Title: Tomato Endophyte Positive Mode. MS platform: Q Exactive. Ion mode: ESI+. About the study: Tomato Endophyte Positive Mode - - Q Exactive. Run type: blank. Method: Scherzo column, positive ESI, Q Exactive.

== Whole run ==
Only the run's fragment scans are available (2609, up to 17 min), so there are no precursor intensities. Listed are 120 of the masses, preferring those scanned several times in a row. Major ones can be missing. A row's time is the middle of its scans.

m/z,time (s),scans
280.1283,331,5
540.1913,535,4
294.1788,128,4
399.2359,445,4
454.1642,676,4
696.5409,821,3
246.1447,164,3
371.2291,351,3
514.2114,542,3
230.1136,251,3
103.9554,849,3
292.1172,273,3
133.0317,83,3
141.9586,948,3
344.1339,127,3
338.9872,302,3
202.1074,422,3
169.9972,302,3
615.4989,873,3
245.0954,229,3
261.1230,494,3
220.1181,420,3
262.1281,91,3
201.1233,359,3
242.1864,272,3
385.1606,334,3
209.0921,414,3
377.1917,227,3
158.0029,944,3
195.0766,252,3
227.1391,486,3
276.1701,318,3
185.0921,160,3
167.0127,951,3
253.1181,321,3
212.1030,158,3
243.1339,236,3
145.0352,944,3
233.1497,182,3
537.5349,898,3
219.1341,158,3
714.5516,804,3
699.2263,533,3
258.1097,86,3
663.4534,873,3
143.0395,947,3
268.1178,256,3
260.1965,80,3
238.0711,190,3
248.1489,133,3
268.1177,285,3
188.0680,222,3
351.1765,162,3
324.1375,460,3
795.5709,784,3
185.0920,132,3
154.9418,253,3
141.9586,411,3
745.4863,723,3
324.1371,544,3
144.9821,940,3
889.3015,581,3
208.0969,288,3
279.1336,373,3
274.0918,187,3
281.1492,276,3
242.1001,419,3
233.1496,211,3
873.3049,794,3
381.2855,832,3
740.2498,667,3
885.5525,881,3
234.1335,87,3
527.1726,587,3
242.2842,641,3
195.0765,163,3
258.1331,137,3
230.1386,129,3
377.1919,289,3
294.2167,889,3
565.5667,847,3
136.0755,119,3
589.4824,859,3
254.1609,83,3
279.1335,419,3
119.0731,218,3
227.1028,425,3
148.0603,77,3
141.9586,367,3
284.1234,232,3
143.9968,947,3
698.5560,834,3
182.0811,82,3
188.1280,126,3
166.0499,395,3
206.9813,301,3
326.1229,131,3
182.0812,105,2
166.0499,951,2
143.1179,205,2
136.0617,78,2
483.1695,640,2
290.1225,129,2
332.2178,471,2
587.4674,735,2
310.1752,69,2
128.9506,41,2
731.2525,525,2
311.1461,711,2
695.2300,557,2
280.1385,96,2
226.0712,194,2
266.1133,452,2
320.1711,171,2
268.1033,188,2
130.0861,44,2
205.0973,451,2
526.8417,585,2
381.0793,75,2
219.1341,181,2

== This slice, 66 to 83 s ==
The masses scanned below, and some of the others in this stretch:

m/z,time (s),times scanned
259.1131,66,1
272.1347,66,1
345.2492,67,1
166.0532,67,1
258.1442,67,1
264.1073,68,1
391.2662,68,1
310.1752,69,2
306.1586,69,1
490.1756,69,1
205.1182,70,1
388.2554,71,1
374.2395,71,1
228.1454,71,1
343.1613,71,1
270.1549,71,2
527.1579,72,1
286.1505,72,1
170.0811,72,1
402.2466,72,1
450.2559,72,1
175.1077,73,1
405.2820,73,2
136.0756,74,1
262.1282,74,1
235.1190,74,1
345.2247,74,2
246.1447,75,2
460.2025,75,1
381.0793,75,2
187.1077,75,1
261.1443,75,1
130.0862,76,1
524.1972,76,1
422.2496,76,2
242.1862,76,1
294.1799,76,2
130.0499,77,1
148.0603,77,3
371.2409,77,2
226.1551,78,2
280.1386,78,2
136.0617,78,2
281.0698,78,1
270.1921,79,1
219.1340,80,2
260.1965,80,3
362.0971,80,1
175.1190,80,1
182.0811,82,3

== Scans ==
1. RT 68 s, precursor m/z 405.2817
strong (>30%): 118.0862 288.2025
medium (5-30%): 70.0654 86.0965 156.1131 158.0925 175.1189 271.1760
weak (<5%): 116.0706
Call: The ion is C17H37N6O5+. Another ion of the same compound would help confirm this.
Annotated peaks: 70.0654 = C4H8N+; 86.0965 = C5H12N+; 116.0706 = C5H10NO2+; 118.0862 = C5H12NO2+; 156.1131 = C7H14N3O+; 158.0925 = C6H12N3O2+; 175.1189 = C6H15N4O2+; 271.1760 = C12H23N4O3+ (C5H14N2O2 lost); 288.2025 = C12H26N5O3+ (C5H11NO2 lost)

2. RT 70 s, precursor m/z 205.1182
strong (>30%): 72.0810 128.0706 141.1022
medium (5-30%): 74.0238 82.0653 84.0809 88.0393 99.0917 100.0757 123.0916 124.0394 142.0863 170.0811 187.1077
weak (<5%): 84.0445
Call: Ion C8H17N2O4+, likely [M+H]+ of C8H16N2O4; structure open.
Annotated peaks: 72.0810 = C4H10N+ (C4H7NO4 lost); 74.0238 = C2H4NO2+ (C6H13NO2 lost); 82.0653 = C5H8N+ (C3H9NO4 lost); 84.0445 = C4H6NO+ (C4H11NO3 lost); 84.0809 = C5H10N+ (C3H7NO4 lost); 88.0393 = C3H6NO2+ (C5H11NO2 lost); 99.0917 = C5H11N2+ (C3H6O4 lost); 100.0757 = C5H10NO+ (C3H7NO3 lost); 123.0916 = C7H11N2+; 124.0394 = C6H6NO2+; 128.0706 = C6H10NO2+ (C2H7NO2 lost); 141.1022 = C7H13N2O+ (CH2O2 + H2O lost); 142.0863 = C7H12NO2+ (CH5NO2 lost); 170.0811 = C8H12NO3+ (H2O + NH3 lost); 187.1077 = C8H15N2O3+ (H2O lost)

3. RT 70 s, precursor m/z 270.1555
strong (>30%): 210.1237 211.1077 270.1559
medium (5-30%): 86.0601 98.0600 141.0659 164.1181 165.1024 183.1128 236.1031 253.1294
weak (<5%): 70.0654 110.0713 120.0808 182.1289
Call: Ion C11H20N5O3+, likely [M+H]+ of C11H19N5O3; structure open.
Annotated peaks: 70.0654 = C4H8N+; 86.0601 = C4H8NO+ (C7H12N4O2 lost); 98.0600 = C5H8NO+ (C6H12N4O2 lost); 110.0713 = C5H8N3+ (C6H12N2O3 lost); 120.0808 = C8H10N+ (C3H10N4O3 lost); 141.0659 = C6H9N2O2+ (C5H11N3O lost); 164.1181 = C9H14N3+ (C2H6N2O3 lost); 165.1024 = C9H13N2O+ (C2H7N3O2 lost); 182.1289 = C9H16N3O+ (C2H4N2O2 lost); 183.1128 = C9H15N2O2+ (C2H5N3O lost); 210.1237 = C10H16N3O2+ (CH4N2O lost); 211.1077 = C10H15N2O3+ (CH5N3 lost); 253.1294 = C11H17N4O3+ (NH3 lost); 270.1559 = C11H20N5O3+ precursor
Chance of each structure for C11H19N5O3 [M+H]+: N=C(N)NCCCC1NC(=O)C2CC(O)CN2C1=O (in silico) 0.20; something else 0.80

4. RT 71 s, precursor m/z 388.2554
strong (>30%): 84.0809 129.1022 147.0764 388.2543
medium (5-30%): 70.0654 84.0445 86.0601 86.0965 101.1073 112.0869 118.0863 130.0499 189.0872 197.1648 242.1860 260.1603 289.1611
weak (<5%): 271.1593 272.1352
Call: Ion C17H34N5O5+, likely [M+H]+ of C17H33N5O5; structure open.
Annotated peaks: 70.0654 = C4H8N+; 84.0445 = C4H6NO+; 84.0809 = C5H10N+; 86.0601 = C4H8NO+; 86.0965 = C5H12N+; 101.1073 = C5H13N2+; 112.0869 = C5H10N3+; 118.0863 = C5H12NO2+; 129.1022 = C6H13N2O+; 130.0499 = C5H8NO3+; 147.0764 = C5H11N2O3+; 189.0872 = C7H13N2O4+ (C10H21N3O lost); 197.1648 = C11H21N2O+ (C6H13N3O4 lost); 242.1860 = C12H24N3O2+ (C5H10N2O3 lost); 260.1603 = C11H22N3O4+ (C6H12N2O lost); 272.1352 = C10H18N5O4+ (C7H16O lost); 388.2543 = C17H34N5O5+ precursor
Chance of each structure for C17H33N5O5 [M+H]+: Lys-Leu-Gln, CC(C)CC(NC(=O)C(N)CCCCN)C(=O)NC(CCC(N)=O)C(=O)O 0.14; Lys-Ile-Gln, CCC(C)C(NC(=O)C(N)CCCCN)C(=O)NC(CCC(N)=O)C(=O)O 0.04; something else 0.82

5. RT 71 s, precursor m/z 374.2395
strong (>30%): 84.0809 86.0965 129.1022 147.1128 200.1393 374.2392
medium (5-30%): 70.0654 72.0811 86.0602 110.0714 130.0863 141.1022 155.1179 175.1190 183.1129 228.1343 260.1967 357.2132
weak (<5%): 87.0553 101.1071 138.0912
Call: [M+H]+ of C16H31N5O5; a weak lead is asparagylleucyllysine, CC(C)CC(NC(=O)C(N)CC(N)=O)C(=O)NC(CCCCN)C(=O)O or something close to it.
Annotated peaks: 70.0654 = C4H8N+; 72.0811 = C4H10N+; 84.0809 = C5H10N+; 86.0602 = C4H8NO+; 86.0965 = C5H12N+; 87.0553 = C3H7N2O+; 101.1071 = C5H13N2+; 110.0714 = C5H8N3+; 129.1022 = C6H13N2O+; 130.0863 = C6H12NO2+; 138.0912 = C8H12NO+; 141.1022 = C7H13N2O+; 147.1128 = C6H15N2O2+; 155.1179 = C8H15N2O+; 175.1190 = C6H15N4O2+ (C10H17NO3 lost); 183.1129 = C9H15N2O2+ (C7H17N3O3 lost); 200.1393 = C9H18N3O2+ (C7H14N2O3 lost); 228.1343 = C10H18N3O3+ (C6H14N2O2 lost); 260.1967 = C12H26N3O3+ (C4H6N2O2 lost); 357.2132 = C16H29N4O5+ (NH3 lost); 374.2392 = C16H32N5O5+ precursor
Chance of each structure for C16H31N5O5 [M+H]+: asparagylleucyllysine, CC(C)CC(NC(=O)C(N)CC(N)=O)C(=O)NC(CCCCN)C(=O)O 0.21; asparagylisoleucyllysine, CCC(C)C(NC(=O)C(N)CC(N)=O)C(=O)NC(CCCCN)C(=O)O 0.07; something else 0.72

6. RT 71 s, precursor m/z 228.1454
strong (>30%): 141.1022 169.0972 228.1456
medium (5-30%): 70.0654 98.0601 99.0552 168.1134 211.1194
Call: The ion is C9H18N5O2+.
Annotated peaks: 70.0654 = C4H8N+ (C5H10N4O2 lost); 98.0601 = C5H8NO+ (C4H10N4O lost); 99.0552 = C4H7N2O+ (C5H11N3O lost); 141.1022 = C7H13N2O+ (C2H5N3O lost); 168.1134 = C8H14N3O+ (CH4N2O lost); 169.0972 = C8H13N2O2+ (CH5N3 lost); 211.1194 = C9H15N4O2+ (NH3 lost); 228.1456 = C9H18N5O2+ precursor

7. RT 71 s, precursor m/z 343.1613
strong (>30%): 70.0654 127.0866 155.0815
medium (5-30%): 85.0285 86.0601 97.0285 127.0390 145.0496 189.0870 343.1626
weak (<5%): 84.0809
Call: Ion C14H23N4O6+, likely [M+H]+ of C14H22N4O6; structure open.
Annotated peaks: 70.0654 = C4H8N+; 84.0809 = C5H10N+; 85.0285 = C4H5O2+; 86.0601 = C4H8NO+; 97.0285 = C5H5O2+; 127.0390 = C6H7O3+; 127.0866 = C6H11N2O+; 145.0496 = C6H9O4+ (C8H14N4O2 lost); 155.0815 = C7H11N2O2+ (C7H12N2O4 lost); 189.0870 = C7H13N2O4+ (C7H10N2O2 lost); 343.1626 = C14H23N4O6+ precursor
Chance of each structure for C14H22N4O6 [M+H]+: NCC(=O)N1CCCC1C(=O)N1CC(O)CC1C(=O)NCC(=O)O (in silico) 0.20; something else 0.80

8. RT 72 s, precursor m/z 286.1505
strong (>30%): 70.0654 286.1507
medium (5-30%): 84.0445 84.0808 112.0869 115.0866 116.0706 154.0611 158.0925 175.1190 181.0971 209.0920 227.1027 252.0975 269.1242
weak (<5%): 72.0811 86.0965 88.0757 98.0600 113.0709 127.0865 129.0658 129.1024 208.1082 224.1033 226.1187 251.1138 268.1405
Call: Ion C11H20N5O4+, likely [M+H]+ of C11H19N5O4; structure open.
Annotated peaks: 70.0654 = C4H8N+; 72.0811 = C4H10N+; 84.0445 = C4H6NO+; 84.0808 = C5H10N+; 86.0965 = C5H12N+; 88.0757 = C4H10NO+ (C7H10N4O3 lost); 98.0600 = C5H8NO+ (C6H12N4O3 lost); 112.0869 = C5H10N3+ (C6H10N2O4 lost); 113.0709 = C5H9N2O+ (C6H11N3O3 lost); 115.0866 = C5H11N2O+ (C6H9N3O3 lost); 116.0706 = C5H10NO2+ (C6H10N4O2 lost); 127.0865 = C6H11N2O+ (C5H9N3O3 lost); 129.0658 = C5H9N2O2+ (C6H11N3O2 lost); 129.1024 = C6H13N2O+ (C5H7N3O3 lost); 154.0611 = C6H8N3O2+ (C5H12N2O2 lost); 158.0925 = C6H12N3O2+ (C5H8N2O2 lost); 175.1190 = C6H15N4O2+ (C5H5NO2 lost); 181.0971 = C9H13N2O2+ (C2H7N3O2 lost); 208.1082 = C10H14N3O2+ (CH6N2O2 lost); 209.0920 = C10H13N2O3+ (CH7N3O lost); 224.1033 = C10H14N3O3+ (CH6N2O lost); 226.1187 = C10H16N3O3+ (CH4N2O lost); 227.1027 = C10H15N2O4+ (CH5N3 lost); 251.1138 = C11H15N4O3+ (H2O + NH3 lost); 268.1405 = C11H18N5O3+ (H2O lost); 269.1242 = C11H17N4O4+ (NH3 lost); 286.1507 = C11H20N5O4+ precursor
Chance of each structure for C11H19N5O4 [M+H]+: NC(N)=NCCCC(NC(=O)C1CCC(=O)N1)C(=O)O 0.17; something else 0.83

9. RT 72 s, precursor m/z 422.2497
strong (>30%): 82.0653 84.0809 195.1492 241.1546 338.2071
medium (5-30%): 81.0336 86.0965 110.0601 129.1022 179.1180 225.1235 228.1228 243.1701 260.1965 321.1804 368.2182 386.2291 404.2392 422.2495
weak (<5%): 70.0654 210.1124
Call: Ion C18H36N3O8+, likely [M+H]+ of C18H35N3O8; structure open.
Annotated peaks: 70.0654 = C4H8N+; 81.0336 = C5H5O+; 82.0653 = C5H8N+; 84.0809 = C5H10N+; 86.0965 = C5H12N+; 110.0601 = C6H8NO+; 129.1022 = C6H13N2O+; 179.1180 = C10H15N2O+; 195.1492 = C11H19N2O+; 210.1124 = C11H16NO3+; 225.1235 = C11H17N2O3+; 228.1228 = C11H18NO4+ (C7H18N2O4 lost); 241.1546 = C12H21N2O3+ (C6H15NO5 lost); 243.1701 = C12H23N2O3+ (C6H13NO5 lost); 260.1965 = C12H26N3O3+ (C6H10O5 lost); 321.1804 = C17H25N2O4+; 338.2071 = C17H28N3O4+; 368.2182 = C18H30N3O5+ (3 H2O lost); 386.2291 = C18H32N3O6+ (2 H2O lost); 404.2392 = C18H34N3O7+ (H2O lost); 422.2495 = C18H36N3O8+ precursor

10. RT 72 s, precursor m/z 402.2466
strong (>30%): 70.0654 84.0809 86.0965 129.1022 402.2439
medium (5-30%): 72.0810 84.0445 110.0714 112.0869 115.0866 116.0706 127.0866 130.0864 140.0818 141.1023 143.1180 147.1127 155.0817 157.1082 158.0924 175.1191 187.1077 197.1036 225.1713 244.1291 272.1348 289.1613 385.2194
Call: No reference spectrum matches. Ranked ion formulas (unconfirmed): C16H32N7O5+ 0.35. Neutral losses: NH3 to 385.2194. By mass alone: 158.0924 C6H12N3O2+, 157.1082 C6H13N4O+, 155.0817 C7H11N2O2+, 147.1127 C6H15N2O2+, 143.1180 C7H15N2O+, 141.1023 C7H13N2O+, 140.0818 C6H10N3O+, 130.0864 C6H12NO2+, 129.1022 C6H13N2O+, 127.0866 C6H11N2O+, 116.0706 C5H10NO2+, 115.0866 C5H11N2O+, 112.0869 C5H10N3+, 110.0714 C5H8N3+, 86.0965 C5H12N+, 84.0809 C5H10N+, 84.0445 C4H6NO+, 72.0810 C4H10N+, 70.0654 C4H8N+. Commonly read as 86.0965 (leucine or isoleucine immonium), 84.0809 (lysine or pipecolate immonium), 70.0654 (proline immonium), though other structures fit.

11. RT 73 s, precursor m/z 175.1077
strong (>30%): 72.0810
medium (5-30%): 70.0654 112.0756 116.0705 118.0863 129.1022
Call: [M+H]+ of C7H14N2O3; a weak lead is Gly-Val, CC(C)C(NC(=O)CN)C(=O)O or something close to it. Class: Carboxylic acids and derivatives.
Annotated peaks: 70.0654 = C4H8N+ (C3H7NO3 lost); 72.0810 = C4H10N+ (C3H5NO3 lost); 112.0756 = C6H10NO+ (CH5NO2 lost); 116.0705 = C5H10NO2+ (C2H5NO lost); 118.0863 = C5H12NO2+ (C2H3NO lost); 129.1022 = C6H13N2O+ (CH2O2 lost)

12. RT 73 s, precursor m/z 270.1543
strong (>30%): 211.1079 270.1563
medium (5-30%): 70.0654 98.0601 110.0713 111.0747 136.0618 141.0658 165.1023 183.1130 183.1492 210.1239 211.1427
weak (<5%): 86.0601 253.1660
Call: Ion C11H20N5O3+, likely [M+H]+ of C11H19N5O3; structure open.
Annotated peaks: 70.0654 = C4H8N+; 86.0601 = C4H8NO+ (C7H12N4O2 lost); 98.0601 = C5H8NO+ (C6H12N4O2 lost); 110.0713 = C5H8N3+ (C6H12N2O3 lost); 136.0618 = C5H6N5+ (C6H14O3 lost); 141.0658 = C6H9N2O2+ (C5H11N3O lost); 165.1023 = C9H13N2O+ (C2H7N3O2 lost); 183.1130 = C9H15N2O2+ (C2H5N3O lost); 183.1492 = C10H19N2O+ (CHN3O2 lost); 210.1239 = C10H16N3O2+ (CH4N2O lost); 211.1079 = C10H15N2O3+ (CH5N3 lost); 211.1427 = C9H17N5O+•; 270.1563 = C11H20N5O3+ precursor
Chance of each structure for C11H19N5O3 [M+H]+: N=C(N)NCCCC1NC(=O)C2CC(O)CN2C1=O (in silico) 0.17; something else 0.83

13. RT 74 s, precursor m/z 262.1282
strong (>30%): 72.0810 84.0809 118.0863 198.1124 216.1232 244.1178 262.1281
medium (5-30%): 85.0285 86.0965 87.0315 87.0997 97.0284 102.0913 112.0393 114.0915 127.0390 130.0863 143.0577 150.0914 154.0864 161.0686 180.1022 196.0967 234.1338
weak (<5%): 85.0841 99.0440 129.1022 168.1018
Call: The ion is C11H20NO6+.
Annotated peaks: 72.0810 = C4H10N+ (C7H10O6 lost); 84.0809 = C5H10N+ (C6H10O6 lost); 85.0285 = C4H5O2+ (C7H15NO4 lost); 86.0965 = C5H12N+ (C6H8O6 lost); 97.0284 = C5H5O2+ (C6H15NO4 lost); 99.0440 = C5H7O2+ (C6H13NO4 lost); 102.0913 = C5H12NO+ (C6H8O5 lost); 112.0393 = C5H6NO2+ (C6H14O4 lost); 114.0915 = C6H12NO+ (C5H8O5 lost); 118.0863 = C5H12NO2+ (C6H8O4 lost); 127.0390 = C6H7O3+ (C5H13NO3 lost); 130.0863 = C6H12NO2+ (C5H8O4 lost); 150.0914 = C9H12NO+; 154.0864 = C8H12NO2+ (C3H8O4 lost); 168.1018 = C9H14NO2+ (C2H6O4 lost); 180.1022 = C10H14NO2+; 196.0967 = C10H14NO3+; 198.1124 = C10H16NO3+ (CH2O2 + H2O lost); 216.1232 = C10H18NO4+ (CH2O2 lost); 234.1338 = C10H20NO5+ (CO lost); 244.1178 = C11H18NO5+ (H2O lost); 262.1281 = C11H20NO6+ precursor

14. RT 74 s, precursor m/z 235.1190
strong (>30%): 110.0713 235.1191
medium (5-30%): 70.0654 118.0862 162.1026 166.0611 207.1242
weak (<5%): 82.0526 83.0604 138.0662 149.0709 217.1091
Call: The ion is C11H15N4O2+.
Annotated peaks: 70.0654 = C4H8N+ (C7H7N3O2 lost); 83.0604 = C4H7N2+ (C7H8N2O2 lost); 110.0713 = C5H8N3+ (C6H7NO2 lost); 118.0862 = C5H12NO2+ (C6H3N3 lost); 138.0662 = C6H8N3O+ (C5H7NO lost); 149.0709 = C8H9N2O+ (C3H6N2O lost); 162.1026 = C9H12N3+ (C2H3NO2 lost); 166.0611 = C7H8N3O2+ (C4H7N lost); 207.1242 = C10H15N4O+ (CO lost); 217.1091 = C11H13N4O+ (H2O lost); 235.1191 = C11H15N4O2+ precursor

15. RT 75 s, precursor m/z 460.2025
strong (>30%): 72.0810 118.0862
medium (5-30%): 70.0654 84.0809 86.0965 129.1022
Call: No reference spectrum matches. No confident formula. By mass alone: 129.1022 C6H13N2O+, 118.0862 C5H12NO2+, 86.0965 C5H12N+, 84.0809 C5H10N+, 72.0810 C4H10N+, 70.0654 C4H8N+.

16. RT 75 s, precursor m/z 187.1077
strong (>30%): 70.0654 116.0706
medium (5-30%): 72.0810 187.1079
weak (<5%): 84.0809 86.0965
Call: The ion is C8H15N2O3+.
Annotated peaks: 70.0654 = C4H8N+ (C4H7NO3 lost); 72.0810 = C4H10N+ (C4H5NO3 lost); 84.0809 = C5H10N+ (C3H5NO3 lost); 86.0965 = C5H12N+ (C3H3NO3 lost); 116.0706 = C5H10NO2+ (C3H5NO lost); 187.1079 = C8H15N2O3+ precursor

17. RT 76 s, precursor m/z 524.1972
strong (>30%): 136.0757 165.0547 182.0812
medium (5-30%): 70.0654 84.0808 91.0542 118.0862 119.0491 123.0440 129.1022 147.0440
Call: Level 4: C21H34NO14+.
Annotated peaks: 91.0542 = C7H7+; 119.0491 = C8H7O+; 123.0440 = C7H7O2+; 147.0440 = C9H7O2+; 165.0547 = C9H9O3+; 182.0812 = C9H12NO3+

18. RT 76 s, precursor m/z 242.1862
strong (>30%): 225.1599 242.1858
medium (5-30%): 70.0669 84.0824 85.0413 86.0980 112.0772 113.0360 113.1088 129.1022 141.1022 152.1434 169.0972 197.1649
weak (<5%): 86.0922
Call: Ion C12H24N3O2+, likely [M+H]+ of C12H23N3O2; structure open.
Annotated peaks: 129.1022 = C6H13N2O+ (C6H11NO lost); 141.1022 = C7H13N2O+ (C5H11NO lost); 152.1434 = C10H18N+ (C2H6N2O2 lost); 169.0972 = C8H13N2O2+ (C4H11N lost); 197.1649 = C11H21N2O+ (CH3NO lost); 225.1599 = C12H21N2O2+ (NH3 lost); 242.1858 = C12H24N3O2+ precursor
Chance of each structure for C12H23N3O2 [M+H]+: 3-(4-aminobutyl)-6-(2-methylpropyl)piperazine-2,5-dione, CC(C)CC1NC(=O)C(CCCCN)NC1=O 0.23; 3-(4-aminobutyl)-6-[(2S)-butan-2-yl]piperazine-2,5-dione, CCC(C)C1NC(=O)C(CCCCN)NC1=O (in silico) 0.10; something else 0.67

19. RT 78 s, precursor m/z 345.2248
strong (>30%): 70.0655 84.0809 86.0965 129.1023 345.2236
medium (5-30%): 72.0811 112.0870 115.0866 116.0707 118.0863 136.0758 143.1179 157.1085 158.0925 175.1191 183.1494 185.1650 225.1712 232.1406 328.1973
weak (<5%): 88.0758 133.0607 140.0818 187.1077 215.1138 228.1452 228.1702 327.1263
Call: Ion C14H29N6O4+, likely [M+H]+ of C14H28N6O4; structure open.
Annotated peaks: 70.0655 = C4H8N+; 72.0811 = C4H10N+; 84.0809 = C5H10N+; 86.0965 = C5H12N+; 88.0758 = C4H10NO+; 112.0870 = C5H10N3+; 115.0866 = C5H11N2O+; 116.0707 = C5H10NO2+; 118.0863 = C5H12NO2+; 129.1023 = C6H13N2O+; 133.0607 = C4H9N2O3+; 136.0758 = C8H10NO+; 140.0818 = C6H10N3O+; 143.1179 = C7H15N2O+; 157.1085 = C6H13N4O+ (C8H16N2O3 lost); 158.0925 = C6H12N3O2+ (C8H17N3O2 lost); 175.1191 = C6H15N4O2+ (C8H14N2O2 lost); 183.1494 = C10H19N2O+ (C4H10N4O3 lost); 185.1650 = C10H21N2O+ (C4H8N4O3 lost); 187.1077 = C8H15N2O3+ (C6H14N4O lost); 215.1138 = C8H15N4O3+ (C6H14N2O lost); 225.1712 = C11H21N4O+ (C3H8N2O3 lost); 228.1452 = C9H18N5O2+ (C5H11NO2 lost); 228.1702 = C11H22N3O2+ (C3H7N3O2 lost); 232.1406 = C8H18N5O3+ (C6H11NO lost); 328.1973 = C14H26N5O4+ (NH3 lost); 345.2236 = C14H29N6O4+ precursor
Chance of each structure for C14H28N6O4 [M+H]+: Gly-Arg-Leu, CC(C)CC(NC(=O)C(CCCN=C(N)N)NC(=O)CN)C(=O)O 0.07; Gly-Arg-Ile, CCC(C)C(NC(=O)C(CCCN=C(N)N)NC(=O)CN)C(=O)O 0.05; something else 0.88

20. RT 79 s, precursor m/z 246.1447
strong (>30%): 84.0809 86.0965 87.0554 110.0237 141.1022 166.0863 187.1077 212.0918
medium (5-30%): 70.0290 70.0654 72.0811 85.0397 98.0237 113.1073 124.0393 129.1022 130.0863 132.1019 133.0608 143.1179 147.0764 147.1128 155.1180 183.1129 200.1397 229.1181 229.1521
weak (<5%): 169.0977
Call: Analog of aspartylleucine (CC(C)CC(NC(=O)C(N)CC(=O)O)C(=O)O); mass difference -0.9840, +HN -O. Likely C10H19N3O4, observed as [M+H]+. The link is tentative.
Annotated peaks: 70.0290 = C3H4NO+ (C7H16N2O3 lost); 70.0654 = C4H8N+ (C6H12N2O4 lost); 72.0811 = C4H10N+ (C6H10N2O4 lost); 84.0809 = C5H10N+ (C5H10N2O4 lost); 85.0397 = C3H5N2O+ (C7H15NO3 lost); 86.0965 = C5H12N+ (C5H8N2O4 lost); 87.0554 = C3H7N2O+ (C7H13NO3 lost); 98.0237 = C4H4NO2+ (C6H16N2O2 lost); 110.0237 = C5H4NO2+; 113.1073 = C6H13N2+ (C4H7NO4 lost); 124.0393 = C6H6NO2+; 129.1022 = C6H13N2O+ (C4H7NO3 lost); 132.1019 = C6H14NO2+ (C4H6N2O2 lost); 141.1022 = C7H13N2O+ (C3H7NO3 lost); 143.1179 = C7H15N2O+ (C3H5NO3 lost); 155.1180 = C8H15N2O+ (C2H5NO3 lost); 166.0863 = C9H12NO2+; 169.0977 = C8H13N2O2+ (C2H7NO2 lost); 183.1129 = C9H15N2O2+ (CH5NO2 lost); 187.1077 = C8H15N2O3+ (C2H5NO lost); 200.1397 = C9H18N3O2+ (CH2O2 lost); 229.1181 = C10H17N2O4+ (NH3 lost)

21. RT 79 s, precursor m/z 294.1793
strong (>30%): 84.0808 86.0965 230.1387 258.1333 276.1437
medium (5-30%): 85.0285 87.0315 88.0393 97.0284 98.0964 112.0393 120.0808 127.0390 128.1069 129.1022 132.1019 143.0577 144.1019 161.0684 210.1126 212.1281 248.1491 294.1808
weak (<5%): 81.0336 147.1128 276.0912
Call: Ion C15H24N3O3+, likely [M+H]+ of C15H23N3O3; structure open. Much of the strong signal is not assigned to this ion.

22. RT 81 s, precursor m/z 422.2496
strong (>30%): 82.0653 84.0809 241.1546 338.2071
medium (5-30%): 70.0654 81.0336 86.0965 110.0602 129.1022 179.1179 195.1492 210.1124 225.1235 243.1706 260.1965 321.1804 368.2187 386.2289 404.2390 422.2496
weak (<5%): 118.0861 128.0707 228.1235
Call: Ion C18H36N3O8+, likely [M+H]+ of C18H35N3O8; structure open. Class: Carboxylic acids and derivatives.
Annotated peaks: 70.0654 = C4H8N+; 81.0336 = C5H5O+; 82.0653 = C5H8N+; 84.0809 = C5H10N+; 86.0965 = C5H12N+; 110.0602 = C6H8NO+; 118.0861 = C5H12NO2+; 128.0707 = C6H10NO2+; 129.1022 = C6H13N2O+; 179.1179 = C10H15N2O+; 195.1492 = C11H19N2O+; 210.1124 = C11H16NO3+; 225.1235 = C11H17N2O3+; 228.1235 = C11H18NO4+ (C7H18N2O4 lost); 241.1546 = C12H21N2O3+ (C6H15NO5 lost); 243.1706 = C12H23N2O3+ (C6H13NO5 lost); 260.1965 = C12H26N3O3+ (C6H10O5 lost); 321.1804 = C17H25N2O4+; 338.2071 = C17H28N3O4+; 368.2187 = C18H30N3O5+ (3 H2O lost); 386.2289 = C18H32N3O6+ (2 H2O lost); 404.2390 = C18H34N3O7+ (H2O lost); 422.2496 = C18H36N3O8+ precursor

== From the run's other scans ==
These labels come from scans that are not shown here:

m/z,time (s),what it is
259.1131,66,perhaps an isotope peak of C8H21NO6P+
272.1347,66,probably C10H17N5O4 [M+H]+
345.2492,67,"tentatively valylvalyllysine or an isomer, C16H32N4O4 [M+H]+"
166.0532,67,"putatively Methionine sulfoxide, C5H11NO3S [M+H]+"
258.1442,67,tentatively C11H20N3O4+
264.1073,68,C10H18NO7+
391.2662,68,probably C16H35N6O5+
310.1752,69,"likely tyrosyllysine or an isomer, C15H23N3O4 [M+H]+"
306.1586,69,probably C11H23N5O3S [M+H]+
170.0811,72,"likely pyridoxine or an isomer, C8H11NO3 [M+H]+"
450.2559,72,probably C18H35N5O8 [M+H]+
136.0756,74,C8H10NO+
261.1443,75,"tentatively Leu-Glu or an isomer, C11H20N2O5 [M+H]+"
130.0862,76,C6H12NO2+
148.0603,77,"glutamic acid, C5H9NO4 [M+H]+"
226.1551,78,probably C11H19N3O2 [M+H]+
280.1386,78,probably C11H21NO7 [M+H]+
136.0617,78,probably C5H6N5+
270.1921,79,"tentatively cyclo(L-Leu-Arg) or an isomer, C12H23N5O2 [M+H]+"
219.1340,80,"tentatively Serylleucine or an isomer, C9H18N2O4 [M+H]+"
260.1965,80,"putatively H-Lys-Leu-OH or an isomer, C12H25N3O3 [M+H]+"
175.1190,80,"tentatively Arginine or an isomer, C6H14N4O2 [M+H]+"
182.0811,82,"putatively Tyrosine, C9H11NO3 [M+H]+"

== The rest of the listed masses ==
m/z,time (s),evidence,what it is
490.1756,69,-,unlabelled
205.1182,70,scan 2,probably C8H16N2O4 [M+H]+
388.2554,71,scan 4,probably C17H33N5O5 [M+H]+
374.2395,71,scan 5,"tentatively asparagylleucyllysine or an isomer, C16H31N5O5 [M+H]+"
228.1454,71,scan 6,C9H18N5O2+
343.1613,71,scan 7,probably C14H22N4O6 [M+H]+
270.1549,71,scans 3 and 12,probably C11H19N5O3 [M+H]+
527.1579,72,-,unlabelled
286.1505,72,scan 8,probably C11H19N5O4 [M+H]+
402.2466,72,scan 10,unlabelled
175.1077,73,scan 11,"tentatively Gly-Val or an isomer, C7H14N2O3 [M+H]+"
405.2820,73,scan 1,probably C17H37N6O5+
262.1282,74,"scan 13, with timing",probably [M+H-H2O]+ of the molecule that gives 280.1386 (C11H21NO7)
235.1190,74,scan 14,C11H15N4O2+
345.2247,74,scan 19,probably C14H28N6O4 [M+H]+
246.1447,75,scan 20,probably C10H19N3O4 [M+H]+
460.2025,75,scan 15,unlabelled
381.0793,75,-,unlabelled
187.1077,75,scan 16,C8H15N2O3+
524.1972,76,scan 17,C21H34NO14+
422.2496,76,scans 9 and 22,probably C18H35N3O8 [M+H]+
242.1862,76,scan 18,probably C12H23N3O2 [M+H]+
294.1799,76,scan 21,probably C15H23N3O3 [M+H]+ (the spectrum may be mixed)
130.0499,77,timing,probably [M+H-H2O]+ of the molecule that gives 148.0603 (glutamic acid)
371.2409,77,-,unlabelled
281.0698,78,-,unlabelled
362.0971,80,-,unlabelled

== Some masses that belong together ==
- At 77 s, 2 masses probably come from one molecule, glutamic acid (C5H9NO4): 148.0603 [M+H]+ and 130.0499 [M+H-H2O]+.
- At 78 s, 2 masses probably come from one molecule, C11H21NO7: 280.1386 [M+H]+ and 262.1282 [M+H-H2O]+.